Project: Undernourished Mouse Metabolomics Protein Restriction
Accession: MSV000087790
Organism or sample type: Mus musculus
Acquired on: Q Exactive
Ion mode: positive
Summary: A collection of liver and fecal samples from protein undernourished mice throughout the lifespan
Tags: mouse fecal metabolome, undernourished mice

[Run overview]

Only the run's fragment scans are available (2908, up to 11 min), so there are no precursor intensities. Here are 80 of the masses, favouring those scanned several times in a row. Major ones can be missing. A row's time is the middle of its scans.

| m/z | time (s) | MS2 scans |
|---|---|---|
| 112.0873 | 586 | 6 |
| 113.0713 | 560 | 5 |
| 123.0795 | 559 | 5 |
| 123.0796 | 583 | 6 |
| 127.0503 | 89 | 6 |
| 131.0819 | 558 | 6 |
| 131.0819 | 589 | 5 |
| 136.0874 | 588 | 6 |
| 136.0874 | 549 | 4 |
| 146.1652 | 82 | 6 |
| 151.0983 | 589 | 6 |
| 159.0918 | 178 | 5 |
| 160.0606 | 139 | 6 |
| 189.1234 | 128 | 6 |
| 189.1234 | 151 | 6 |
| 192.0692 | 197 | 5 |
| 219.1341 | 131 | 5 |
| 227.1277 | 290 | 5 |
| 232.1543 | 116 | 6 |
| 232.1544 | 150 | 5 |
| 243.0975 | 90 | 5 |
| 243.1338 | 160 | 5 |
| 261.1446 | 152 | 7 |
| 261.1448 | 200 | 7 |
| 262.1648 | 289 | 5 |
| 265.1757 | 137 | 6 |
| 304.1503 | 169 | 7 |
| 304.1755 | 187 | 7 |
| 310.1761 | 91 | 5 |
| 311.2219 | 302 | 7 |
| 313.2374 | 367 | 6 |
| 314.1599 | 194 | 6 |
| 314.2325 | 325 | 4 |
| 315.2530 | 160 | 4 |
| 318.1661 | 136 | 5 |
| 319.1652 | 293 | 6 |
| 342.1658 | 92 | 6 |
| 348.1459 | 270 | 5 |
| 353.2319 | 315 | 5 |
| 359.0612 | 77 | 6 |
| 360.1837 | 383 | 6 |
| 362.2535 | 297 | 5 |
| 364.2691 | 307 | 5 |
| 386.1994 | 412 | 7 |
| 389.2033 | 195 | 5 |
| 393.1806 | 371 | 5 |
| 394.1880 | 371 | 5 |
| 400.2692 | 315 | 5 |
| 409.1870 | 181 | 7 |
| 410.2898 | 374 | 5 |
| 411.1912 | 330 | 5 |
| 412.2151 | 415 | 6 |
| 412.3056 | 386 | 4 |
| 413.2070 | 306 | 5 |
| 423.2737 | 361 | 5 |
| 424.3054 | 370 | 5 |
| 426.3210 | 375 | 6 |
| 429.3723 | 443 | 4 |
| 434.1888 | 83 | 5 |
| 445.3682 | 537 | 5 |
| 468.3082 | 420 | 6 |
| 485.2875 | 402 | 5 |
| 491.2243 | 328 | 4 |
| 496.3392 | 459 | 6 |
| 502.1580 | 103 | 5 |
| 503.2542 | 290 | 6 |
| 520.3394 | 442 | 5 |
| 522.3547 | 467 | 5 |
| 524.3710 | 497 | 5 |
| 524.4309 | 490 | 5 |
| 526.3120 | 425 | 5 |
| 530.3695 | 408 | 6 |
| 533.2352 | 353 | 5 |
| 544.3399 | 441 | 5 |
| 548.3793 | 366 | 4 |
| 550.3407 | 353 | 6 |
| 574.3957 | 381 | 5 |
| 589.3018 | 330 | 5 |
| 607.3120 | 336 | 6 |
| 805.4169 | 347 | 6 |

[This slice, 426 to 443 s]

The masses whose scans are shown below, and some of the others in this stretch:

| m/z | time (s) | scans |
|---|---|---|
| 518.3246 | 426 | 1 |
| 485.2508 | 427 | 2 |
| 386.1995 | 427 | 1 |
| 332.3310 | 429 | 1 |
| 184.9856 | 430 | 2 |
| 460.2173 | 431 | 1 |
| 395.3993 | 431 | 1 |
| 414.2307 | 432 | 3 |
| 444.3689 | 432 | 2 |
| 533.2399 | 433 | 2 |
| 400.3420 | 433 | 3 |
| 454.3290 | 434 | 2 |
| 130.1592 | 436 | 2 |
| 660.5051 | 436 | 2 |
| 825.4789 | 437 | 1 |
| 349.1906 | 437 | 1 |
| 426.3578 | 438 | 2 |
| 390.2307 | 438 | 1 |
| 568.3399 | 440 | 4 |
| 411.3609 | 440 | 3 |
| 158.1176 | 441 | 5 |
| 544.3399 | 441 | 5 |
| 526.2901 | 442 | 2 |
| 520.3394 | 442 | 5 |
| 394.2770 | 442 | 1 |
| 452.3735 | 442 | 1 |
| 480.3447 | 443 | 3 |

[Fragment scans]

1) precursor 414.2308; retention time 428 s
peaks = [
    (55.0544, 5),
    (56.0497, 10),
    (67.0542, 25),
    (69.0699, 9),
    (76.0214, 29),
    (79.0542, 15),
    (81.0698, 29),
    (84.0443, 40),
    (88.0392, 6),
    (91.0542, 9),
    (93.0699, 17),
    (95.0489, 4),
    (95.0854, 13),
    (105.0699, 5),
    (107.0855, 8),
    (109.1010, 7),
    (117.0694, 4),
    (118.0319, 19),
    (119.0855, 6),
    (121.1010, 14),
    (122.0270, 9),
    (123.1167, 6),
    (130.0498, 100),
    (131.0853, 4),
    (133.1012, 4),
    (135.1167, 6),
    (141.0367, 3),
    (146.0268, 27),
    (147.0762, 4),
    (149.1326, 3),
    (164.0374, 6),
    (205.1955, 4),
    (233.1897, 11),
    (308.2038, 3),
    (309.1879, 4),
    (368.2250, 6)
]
Ion formula probably C21H36NO5S+. Estimated probability 0.60. Likely class: Carboxylic acids and derivatives.
Peaks:
  55.0544 C4H7+
  56.0497 C3H6N+
  67.0542 C5H7+
  69.0699 C5H9+
  76.0214 C2H6NS+
  79.0542 C6H7+
  81.0698 C6H9+
  84.0443 C4H6NO+
  88.0392 C3H6NO2+
  91.0542 C7H7+
  93.0699 C7H9+
  95.0854 C7H11+
  105.0699 C8H9+
  107.0855 C8H11+
  109.1010 C8H13+
  118.0319 C4H8NOS+
  119.0855 C9H11+
  121.1010 C9H13+
  122.0270 C3H8NO2S+
  123.1167 C9H15+
  130.0498 C5H8NO3+
  131.0853 C10H11+
  135.1167 C10H15+
  146.0268 C5H8NO2S+
  164.0374 C5H10NO3S+
  233.1897 C16H25O+
  309.1879 C18H29O2S+
  368.2250 C20H34NO3S+

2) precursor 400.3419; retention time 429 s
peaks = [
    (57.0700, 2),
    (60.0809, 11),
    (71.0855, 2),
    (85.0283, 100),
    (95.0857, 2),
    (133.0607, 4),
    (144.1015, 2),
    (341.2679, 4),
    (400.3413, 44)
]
Composition C23H46NO4+; not identified further. Estimated probability 1.00. Likely class: Fatty Acyls.
Peaks:
  60.0809 C3H10N+
  85.0283 C4H5O2+
  341.2679 C20H37O4+
  400.3413 precursor

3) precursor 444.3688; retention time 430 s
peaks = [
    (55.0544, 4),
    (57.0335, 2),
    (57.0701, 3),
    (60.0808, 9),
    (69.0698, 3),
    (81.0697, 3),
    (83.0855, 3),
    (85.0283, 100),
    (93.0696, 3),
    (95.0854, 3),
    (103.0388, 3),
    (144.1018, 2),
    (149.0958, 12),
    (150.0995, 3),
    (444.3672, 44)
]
Level 3: CAR 18:0;O | C25H49NO5 | [M+H]+.
Peaks:
  60.0808 C3H10N+
  85.0283 C4H5O2+
  149.0958 C10H13O+
  444.3672 precursor

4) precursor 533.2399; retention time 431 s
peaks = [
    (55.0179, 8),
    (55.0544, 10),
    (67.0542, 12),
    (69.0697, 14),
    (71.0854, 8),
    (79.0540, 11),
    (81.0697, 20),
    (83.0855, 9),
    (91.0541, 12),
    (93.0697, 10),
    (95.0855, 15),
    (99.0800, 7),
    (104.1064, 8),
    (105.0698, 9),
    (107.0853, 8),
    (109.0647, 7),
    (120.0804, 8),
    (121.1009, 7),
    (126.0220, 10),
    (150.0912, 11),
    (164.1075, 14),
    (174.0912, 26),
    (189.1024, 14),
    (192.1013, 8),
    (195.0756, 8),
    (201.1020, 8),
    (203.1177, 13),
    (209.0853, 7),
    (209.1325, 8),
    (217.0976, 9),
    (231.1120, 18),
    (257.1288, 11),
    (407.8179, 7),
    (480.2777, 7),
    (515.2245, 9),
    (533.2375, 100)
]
Ion C32H32F3N2O2+; neutral C32H31F3N2O2, RDBE 17; structure open.
Peaks:
  55.0179 C3H3O+
  55.0544 C4H7+
  67.0542 C5H7+
  69.0697 C5H9+
  71.0854 C5H11+
  79.0540 C6H7+
  81.0697 C6H9+
  83.0855 C6H11+
  91.0541 C7H7+
  93.0697 C7H9+
  95.0855 C7H11+
  99.0800 C6H11O+
  104.1064 C5H14NO+
  105.0698 C8H9+
  107.0853 C8H11+
  109.0647 C7H9O+
  120.0804 C8H10N+
  121.1009 C9H13+
  150.0912 C9H12NO+
  174.0912 C11H12NO+
  192.1013 C11H14NO2+
  201.1020 C12H13N2O+
  203.1177 C12H15N2O+
  209.0853 C11H12FNO2+•
  217.0976 C12H13N2O2+
  231.1120 C13H15N2O2+
  257.1288 C15H17N2O2+
  533.2375 precursor

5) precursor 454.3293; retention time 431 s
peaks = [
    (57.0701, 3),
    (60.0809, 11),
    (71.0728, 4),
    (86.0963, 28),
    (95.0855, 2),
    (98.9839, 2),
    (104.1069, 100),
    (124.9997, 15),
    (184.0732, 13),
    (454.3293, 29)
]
Likely the lipid LPC O-14:0 (C22H48NO6P, [M+H]+). Estimated probability 0.81.
Peaks:
  60.0809 C3H10N+
  86.0963 C5H12N+
  104.1069 C5H14NO+
  124.9997 C2H6O4P+
  184.0732 C5H15NO4P+
  454.3293 precursor

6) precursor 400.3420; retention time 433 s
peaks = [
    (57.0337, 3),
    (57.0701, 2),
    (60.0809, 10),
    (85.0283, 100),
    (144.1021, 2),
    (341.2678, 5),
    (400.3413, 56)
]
Composition C23H46NO4+; not identified further. Estimated probability 1.00. Likely class: Fatty Acyls.
Peaks:
  60.0809 C3H10N+
  85.0283 C4H5O2+
  341.2678 C20H37O4+
  400.3413 precursor

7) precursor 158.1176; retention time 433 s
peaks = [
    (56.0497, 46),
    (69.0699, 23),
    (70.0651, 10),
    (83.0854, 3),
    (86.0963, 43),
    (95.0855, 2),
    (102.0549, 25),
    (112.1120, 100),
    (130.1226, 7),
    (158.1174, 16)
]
Likely formula C8H15NO2 ([M+H]+, ion C8H16NO2+). Estimated probability 0.87. Likely class: Carboxylic acids and derivatives.
Chance of each structure for C8H15NO2 [M+H]+:
  13% 2-(ethenylamino)-4-methylpentanoic acid, C=CNC(CC(C)C)C(=O)O
  4% 2-methyl-4-(2-methylpropyl)-1,3-oxazolidin-5-one, CC(C)CC1NC(C)OC1=O
  83% not listed
Peaks:
  56.0497 C3H6N+
  69.0699 C5H9+
  70.0651 C4H8N+
  86.0963 C5H12N+
  102.0549 C4H8NO2+
  112.1120 C7H14N+
  130.1226 C7H16NO+
  158.1174 precursor

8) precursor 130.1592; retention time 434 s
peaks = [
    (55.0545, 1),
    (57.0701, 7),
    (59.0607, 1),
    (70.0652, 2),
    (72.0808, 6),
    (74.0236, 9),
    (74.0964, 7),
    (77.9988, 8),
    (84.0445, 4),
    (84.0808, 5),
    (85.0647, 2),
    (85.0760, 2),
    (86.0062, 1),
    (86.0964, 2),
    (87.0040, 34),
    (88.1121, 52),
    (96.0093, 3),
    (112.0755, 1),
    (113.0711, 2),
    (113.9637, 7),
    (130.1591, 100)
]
Composition C8H20N+; not identified further. Estimated probability 0.96. Likely class: Organonitrogen compounds.
Peaks:
  57.0701 C4H9+
  72.0808 C4H10N+
  74.0964 C4H12N+
  86.0964 C5H12N+
  88.1121 C5H14N+
  130.1591 precursor

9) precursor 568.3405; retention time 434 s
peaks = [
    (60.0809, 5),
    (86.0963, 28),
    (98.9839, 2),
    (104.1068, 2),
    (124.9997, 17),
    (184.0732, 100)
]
lysophosphatidylcholine; LPC 22:6; C30H50NO7P; [M+H]+.
Peaks:
  60.0809 C3H10N+
  86.0963 C5H12N+
  124.9997 C2H6O4P+
  184.0732 C5H15NO4P+

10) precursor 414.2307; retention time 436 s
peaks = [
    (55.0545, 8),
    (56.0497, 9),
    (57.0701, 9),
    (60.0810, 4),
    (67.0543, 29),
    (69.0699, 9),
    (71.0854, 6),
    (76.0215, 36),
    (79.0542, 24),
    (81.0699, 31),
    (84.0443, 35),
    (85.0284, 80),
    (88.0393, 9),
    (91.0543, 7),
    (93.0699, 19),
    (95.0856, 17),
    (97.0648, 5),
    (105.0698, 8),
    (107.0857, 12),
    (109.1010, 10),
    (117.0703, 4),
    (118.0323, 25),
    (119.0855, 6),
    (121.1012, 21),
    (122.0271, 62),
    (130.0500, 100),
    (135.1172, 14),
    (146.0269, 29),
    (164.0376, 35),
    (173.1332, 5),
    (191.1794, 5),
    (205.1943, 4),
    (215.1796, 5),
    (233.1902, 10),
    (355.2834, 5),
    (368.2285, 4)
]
Ion formula probably C21H36NO5S+. Estimated probability 0.60. Likely class: Carboxylic acids and derivatives.
Peaks:
  55.0545 C4H7+
  56.0497 C3H6N+
  57.0701 C4H9+
  60.0810 C3H10N+
  67.0543 C5H7+
  69.0699 C5H9+
  71.0854 C5H11+
  76.0215 C2H6NS+
  79.0542 C6H7+
  81.0699 C6H9+
  84.0443 C4H6NO+
  85.0284 C4H5O2+
  88.0393 C3H6NO2+
  91.0543 C7H7+
  93.0699 C7H9+
  95.0856 C7H11+
  97.0648 C6H9O+
  105.0698 C8H9+
  107.0857 C8H11+
  109.1010 C8H13+
  117.0703 C9H9+
  118.0323 C4H8NOS+
  119.0855 C9H11+
  121.1012 C9H13+
  122.0271 C3H8NO2S+
  130.0500 C5H8NO3+
  135.1172 C10H15+
  146.0269 C5H8NO2S+
  164.0376 C5H10NO3S+
  173.1332 C13H17+
  191.1794 C14H23+
  205.1943 C15H25+
  215.1796 C16H23+
  233.1902 C16H25O+

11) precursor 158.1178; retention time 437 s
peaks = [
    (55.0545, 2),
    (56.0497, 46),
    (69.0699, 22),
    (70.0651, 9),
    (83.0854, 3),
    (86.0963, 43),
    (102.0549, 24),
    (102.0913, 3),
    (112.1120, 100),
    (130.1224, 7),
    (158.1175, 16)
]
Likely formula C8H15NO2 ([M+H]+, ion C8H16NO2+). Estimated probability 0.87. Likely class: Carboxylic acids and derivatives.
Chance of each structure for C8H15NO2 [M+H]+:
  13% 2-(ethenylamino)-4-methylpentanoic acid, C=CNC(CC(C)C)C(=O)O
  4% 2-methyl-4-(2-methylpropyl)-1,3-oxazolidin-5-one, CC(C)CC1NC(C)OC1=O
  83% not listed
Peaks:
  56.0497 C3H6N+
  69.0699 C5H9+
  70.0651 C4H8N+
  86.0963 C5H12N+
  102.0549 C4H8NO2+
  112.1120 C7H14N+
  130.1224 C7H16NO+
  158.1175 precursor

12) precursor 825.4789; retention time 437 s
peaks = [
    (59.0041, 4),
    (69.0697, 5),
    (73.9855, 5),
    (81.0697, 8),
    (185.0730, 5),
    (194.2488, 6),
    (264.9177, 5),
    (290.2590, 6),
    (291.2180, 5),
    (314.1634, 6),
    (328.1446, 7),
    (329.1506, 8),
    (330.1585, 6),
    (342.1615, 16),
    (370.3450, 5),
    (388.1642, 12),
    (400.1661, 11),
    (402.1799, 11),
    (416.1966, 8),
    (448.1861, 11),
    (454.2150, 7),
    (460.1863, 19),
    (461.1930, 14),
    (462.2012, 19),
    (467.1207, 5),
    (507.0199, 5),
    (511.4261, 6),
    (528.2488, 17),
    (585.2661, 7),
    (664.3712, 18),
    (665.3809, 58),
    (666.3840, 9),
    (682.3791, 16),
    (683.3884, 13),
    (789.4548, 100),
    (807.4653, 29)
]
Losses from the precursor: H2O to 807.4653, 2 H2O to 789.4548. By mass alone: 81.0697 C6H9+, 69.0697 C5H9+.

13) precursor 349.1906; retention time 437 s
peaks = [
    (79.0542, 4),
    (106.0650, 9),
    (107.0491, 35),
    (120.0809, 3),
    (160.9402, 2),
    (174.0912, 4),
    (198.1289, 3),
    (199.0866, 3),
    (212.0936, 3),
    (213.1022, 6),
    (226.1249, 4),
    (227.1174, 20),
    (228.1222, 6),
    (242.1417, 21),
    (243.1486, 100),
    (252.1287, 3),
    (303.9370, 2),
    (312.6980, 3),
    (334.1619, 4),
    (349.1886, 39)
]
Likely formula C22H24N2O2 ([M+H]+, ion C22H25N2O2+). Estimated probability 0.93.
Peaks:
  79.0542 C6H7+
  106.0650 C7H8N+
  107.0491 C7H7O+
  174.0912 C11H12NO+
  213.1022 C13H13N2O+
  227.1174 C14H15N2O+
  242.1417 C15H18N2O+•
  243.1486 C15H19N2O+
  349.1886 precursor

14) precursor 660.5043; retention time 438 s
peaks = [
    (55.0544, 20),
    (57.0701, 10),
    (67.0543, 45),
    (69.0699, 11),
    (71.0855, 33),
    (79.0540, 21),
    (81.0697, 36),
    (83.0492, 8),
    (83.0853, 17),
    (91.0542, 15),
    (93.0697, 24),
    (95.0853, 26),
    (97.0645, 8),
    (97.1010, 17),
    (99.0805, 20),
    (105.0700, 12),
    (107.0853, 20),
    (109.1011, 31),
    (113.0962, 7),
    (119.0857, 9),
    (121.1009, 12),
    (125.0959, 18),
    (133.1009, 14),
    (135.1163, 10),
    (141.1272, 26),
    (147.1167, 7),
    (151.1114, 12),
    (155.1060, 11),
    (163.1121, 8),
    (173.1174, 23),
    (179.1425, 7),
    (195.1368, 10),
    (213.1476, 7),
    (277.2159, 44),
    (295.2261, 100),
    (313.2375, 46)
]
Ranked ion formulas (unconfirmed): C36H70NO9+, score 0.77. If C36H70NO9+: fragments: 313.2375 C18H33O4+, 295.2261 C18H31O3+, 277.2159 C18H29O2+, 213.1476 C12H21O3+, 179.1425 C12H19O+, 173.1174 C9H17O3+, 163.1121 C11H15O+, 155.1060 C9H15O2+, 151.1114 C10H15O+, 147.1167 C11H15+, 141.1272 C9H17O+, 135.1163 C10H15+, 133.1009 C10H13+, 125.0959 C8H13O+, 121.1009 C9H13+, 119.0857 C9H11+, 113.0962 C7H13O+, 109.1011 C8H13+, 107.0853 C8H11+, 105.0700 C8H9+, 99.0805 C6H11O+, 97.1010 C7H13+, 97.0645 C6H9O+, 95.0853 C7H11+, 93.0697 C7H9+, 91.0542 C7H7+, 83.0853 C6H11+, 83.0492 C5H7O+, 81.0697 C6H9+, 79.0540 C6H7+, 71.0855 C5H11+, 69.0699 C5H9+, 67.0543 C5H7+, 57.0701 C4H9+, 55.0544 C4H7+.

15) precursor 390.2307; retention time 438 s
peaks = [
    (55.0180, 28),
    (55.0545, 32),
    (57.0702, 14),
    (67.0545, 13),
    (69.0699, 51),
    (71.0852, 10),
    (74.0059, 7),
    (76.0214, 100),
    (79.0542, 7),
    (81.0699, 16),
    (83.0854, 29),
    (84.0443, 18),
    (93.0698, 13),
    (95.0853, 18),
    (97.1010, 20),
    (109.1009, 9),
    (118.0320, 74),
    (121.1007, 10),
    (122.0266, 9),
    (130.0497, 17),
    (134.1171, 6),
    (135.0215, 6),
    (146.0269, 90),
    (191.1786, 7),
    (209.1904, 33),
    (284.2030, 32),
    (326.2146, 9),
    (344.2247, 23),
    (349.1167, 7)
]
Likely formula C19H35NO5S ([M+H]+, ion C19H36NO5S+). Estimated probability 0.99. Likely class: Carboxylic acids and derivatives.
Chance of each structure for C19H35NO5S [M+H]+:
  11% CCCCCCCCCCCC(CC(=O)O)SCC(NC(C)=O)C(=O)O (in silico)
  3% CCCCCCCCC(C)C(SCC(NC(C)=O)C(=O)O)C(C)C(=O)O (in silico)
  3% CCCCCCCCCCCC(O)CC(=O)SCC(NC(C)=O)C(=O)O (in silico)
  83% not listed
Peaks:
  55.0180 C3H3O+
  55.0545 C4H7+
  57.0702 C4H9+
  67.0545 C5H7+
  69.0699 C5H9+
  71.0852 C5H11+
  74.0059 C2H4NS+
  76.0214 C2H6NS+
  79.0542 C6H7+
  81.0699 C6H9+
  83.0854 C6H11+
  84.0443 C4H6NO+
  93.0698 C7H9+
  95.0853 C7H11+
  97.1010 C7H13+
  109.1009 C8H13+
  118.0320 C4H8NOS+
  121.1007 C9H13+
  122.0266 C3H8NO2S+
  130.0497 C5H8NO3+
  134.1171 C6H16NO2+
  146.0269 C5H8NO2S+
  191.1786 C14H23+
  209.1904 C14H25O+
  284.2030 C16H30NOS+
  326.2146 C18H32NO2S+
  344.2247 C18H34NO3S+

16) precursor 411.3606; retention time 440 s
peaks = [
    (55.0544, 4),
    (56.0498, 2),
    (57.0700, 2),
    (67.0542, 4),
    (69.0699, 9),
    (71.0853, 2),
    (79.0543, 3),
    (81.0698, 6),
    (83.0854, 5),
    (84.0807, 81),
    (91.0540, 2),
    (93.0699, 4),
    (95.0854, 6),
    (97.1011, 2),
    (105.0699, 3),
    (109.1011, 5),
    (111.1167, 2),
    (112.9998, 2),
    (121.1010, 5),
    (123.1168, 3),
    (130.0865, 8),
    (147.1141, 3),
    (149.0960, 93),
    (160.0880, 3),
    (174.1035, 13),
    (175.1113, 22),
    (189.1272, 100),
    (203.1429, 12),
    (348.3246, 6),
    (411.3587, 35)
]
By mass alone: 149.0960 C10H13O+, 130.0865 C6H12NO2+, 121.1010 C9H13+, 95.0854 C7H11+, 84.0807 C5H10N+, 81.0698 C6H9+, 69.0699 C5H9+.

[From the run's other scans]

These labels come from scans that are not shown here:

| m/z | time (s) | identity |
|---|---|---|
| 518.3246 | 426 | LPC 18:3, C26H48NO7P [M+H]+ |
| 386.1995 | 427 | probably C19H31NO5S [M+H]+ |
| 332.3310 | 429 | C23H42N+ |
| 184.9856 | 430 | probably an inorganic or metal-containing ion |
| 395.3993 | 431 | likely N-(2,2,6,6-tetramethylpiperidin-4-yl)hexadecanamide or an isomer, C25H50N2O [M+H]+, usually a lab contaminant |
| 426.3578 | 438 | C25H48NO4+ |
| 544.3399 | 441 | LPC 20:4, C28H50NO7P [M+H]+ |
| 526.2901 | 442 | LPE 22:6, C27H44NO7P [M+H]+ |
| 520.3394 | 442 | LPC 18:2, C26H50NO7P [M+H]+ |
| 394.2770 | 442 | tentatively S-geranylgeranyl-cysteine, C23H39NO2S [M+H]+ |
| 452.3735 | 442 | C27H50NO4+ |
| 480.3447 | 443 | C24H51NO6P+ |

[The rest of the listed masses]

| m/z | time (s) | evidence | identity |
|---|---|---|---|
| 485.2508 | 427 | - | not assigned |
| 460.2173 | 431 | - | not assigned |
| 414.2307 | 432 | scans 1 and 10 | tentatively C21H36NO5S+ |
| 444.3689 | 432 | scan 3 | CAR 18:0;O, C25H49NO5 [M+H]+ |
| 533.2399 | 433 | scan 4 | C32H32F3N2O2+ |
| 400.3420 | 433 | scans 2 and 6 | C23H46NO4+ |
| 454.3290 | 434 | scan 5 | likely LPC O-14:0, C22H48NO6P [M+H]+ |
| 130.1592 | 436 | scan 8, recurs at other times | C8H20N+ (perhaps background, or a peak's tail) |
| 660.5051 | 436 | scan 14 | not assigned |
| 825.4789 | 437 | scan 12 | not assigned |
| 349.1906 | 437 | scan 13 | probably C22H24N2O2 [M+H]+ |
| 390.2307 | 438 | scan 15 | probably C19H35NO5S [M+H]+ |
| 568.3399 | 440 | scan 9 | LPC 22:6, C30H50NO7P [M+H]+ |
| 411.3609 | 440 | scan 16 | not assigned |
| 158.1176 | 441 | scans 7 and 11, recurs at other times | probably C8H15NO2 [M+H]+ (perhaps background, or a peak's tail) |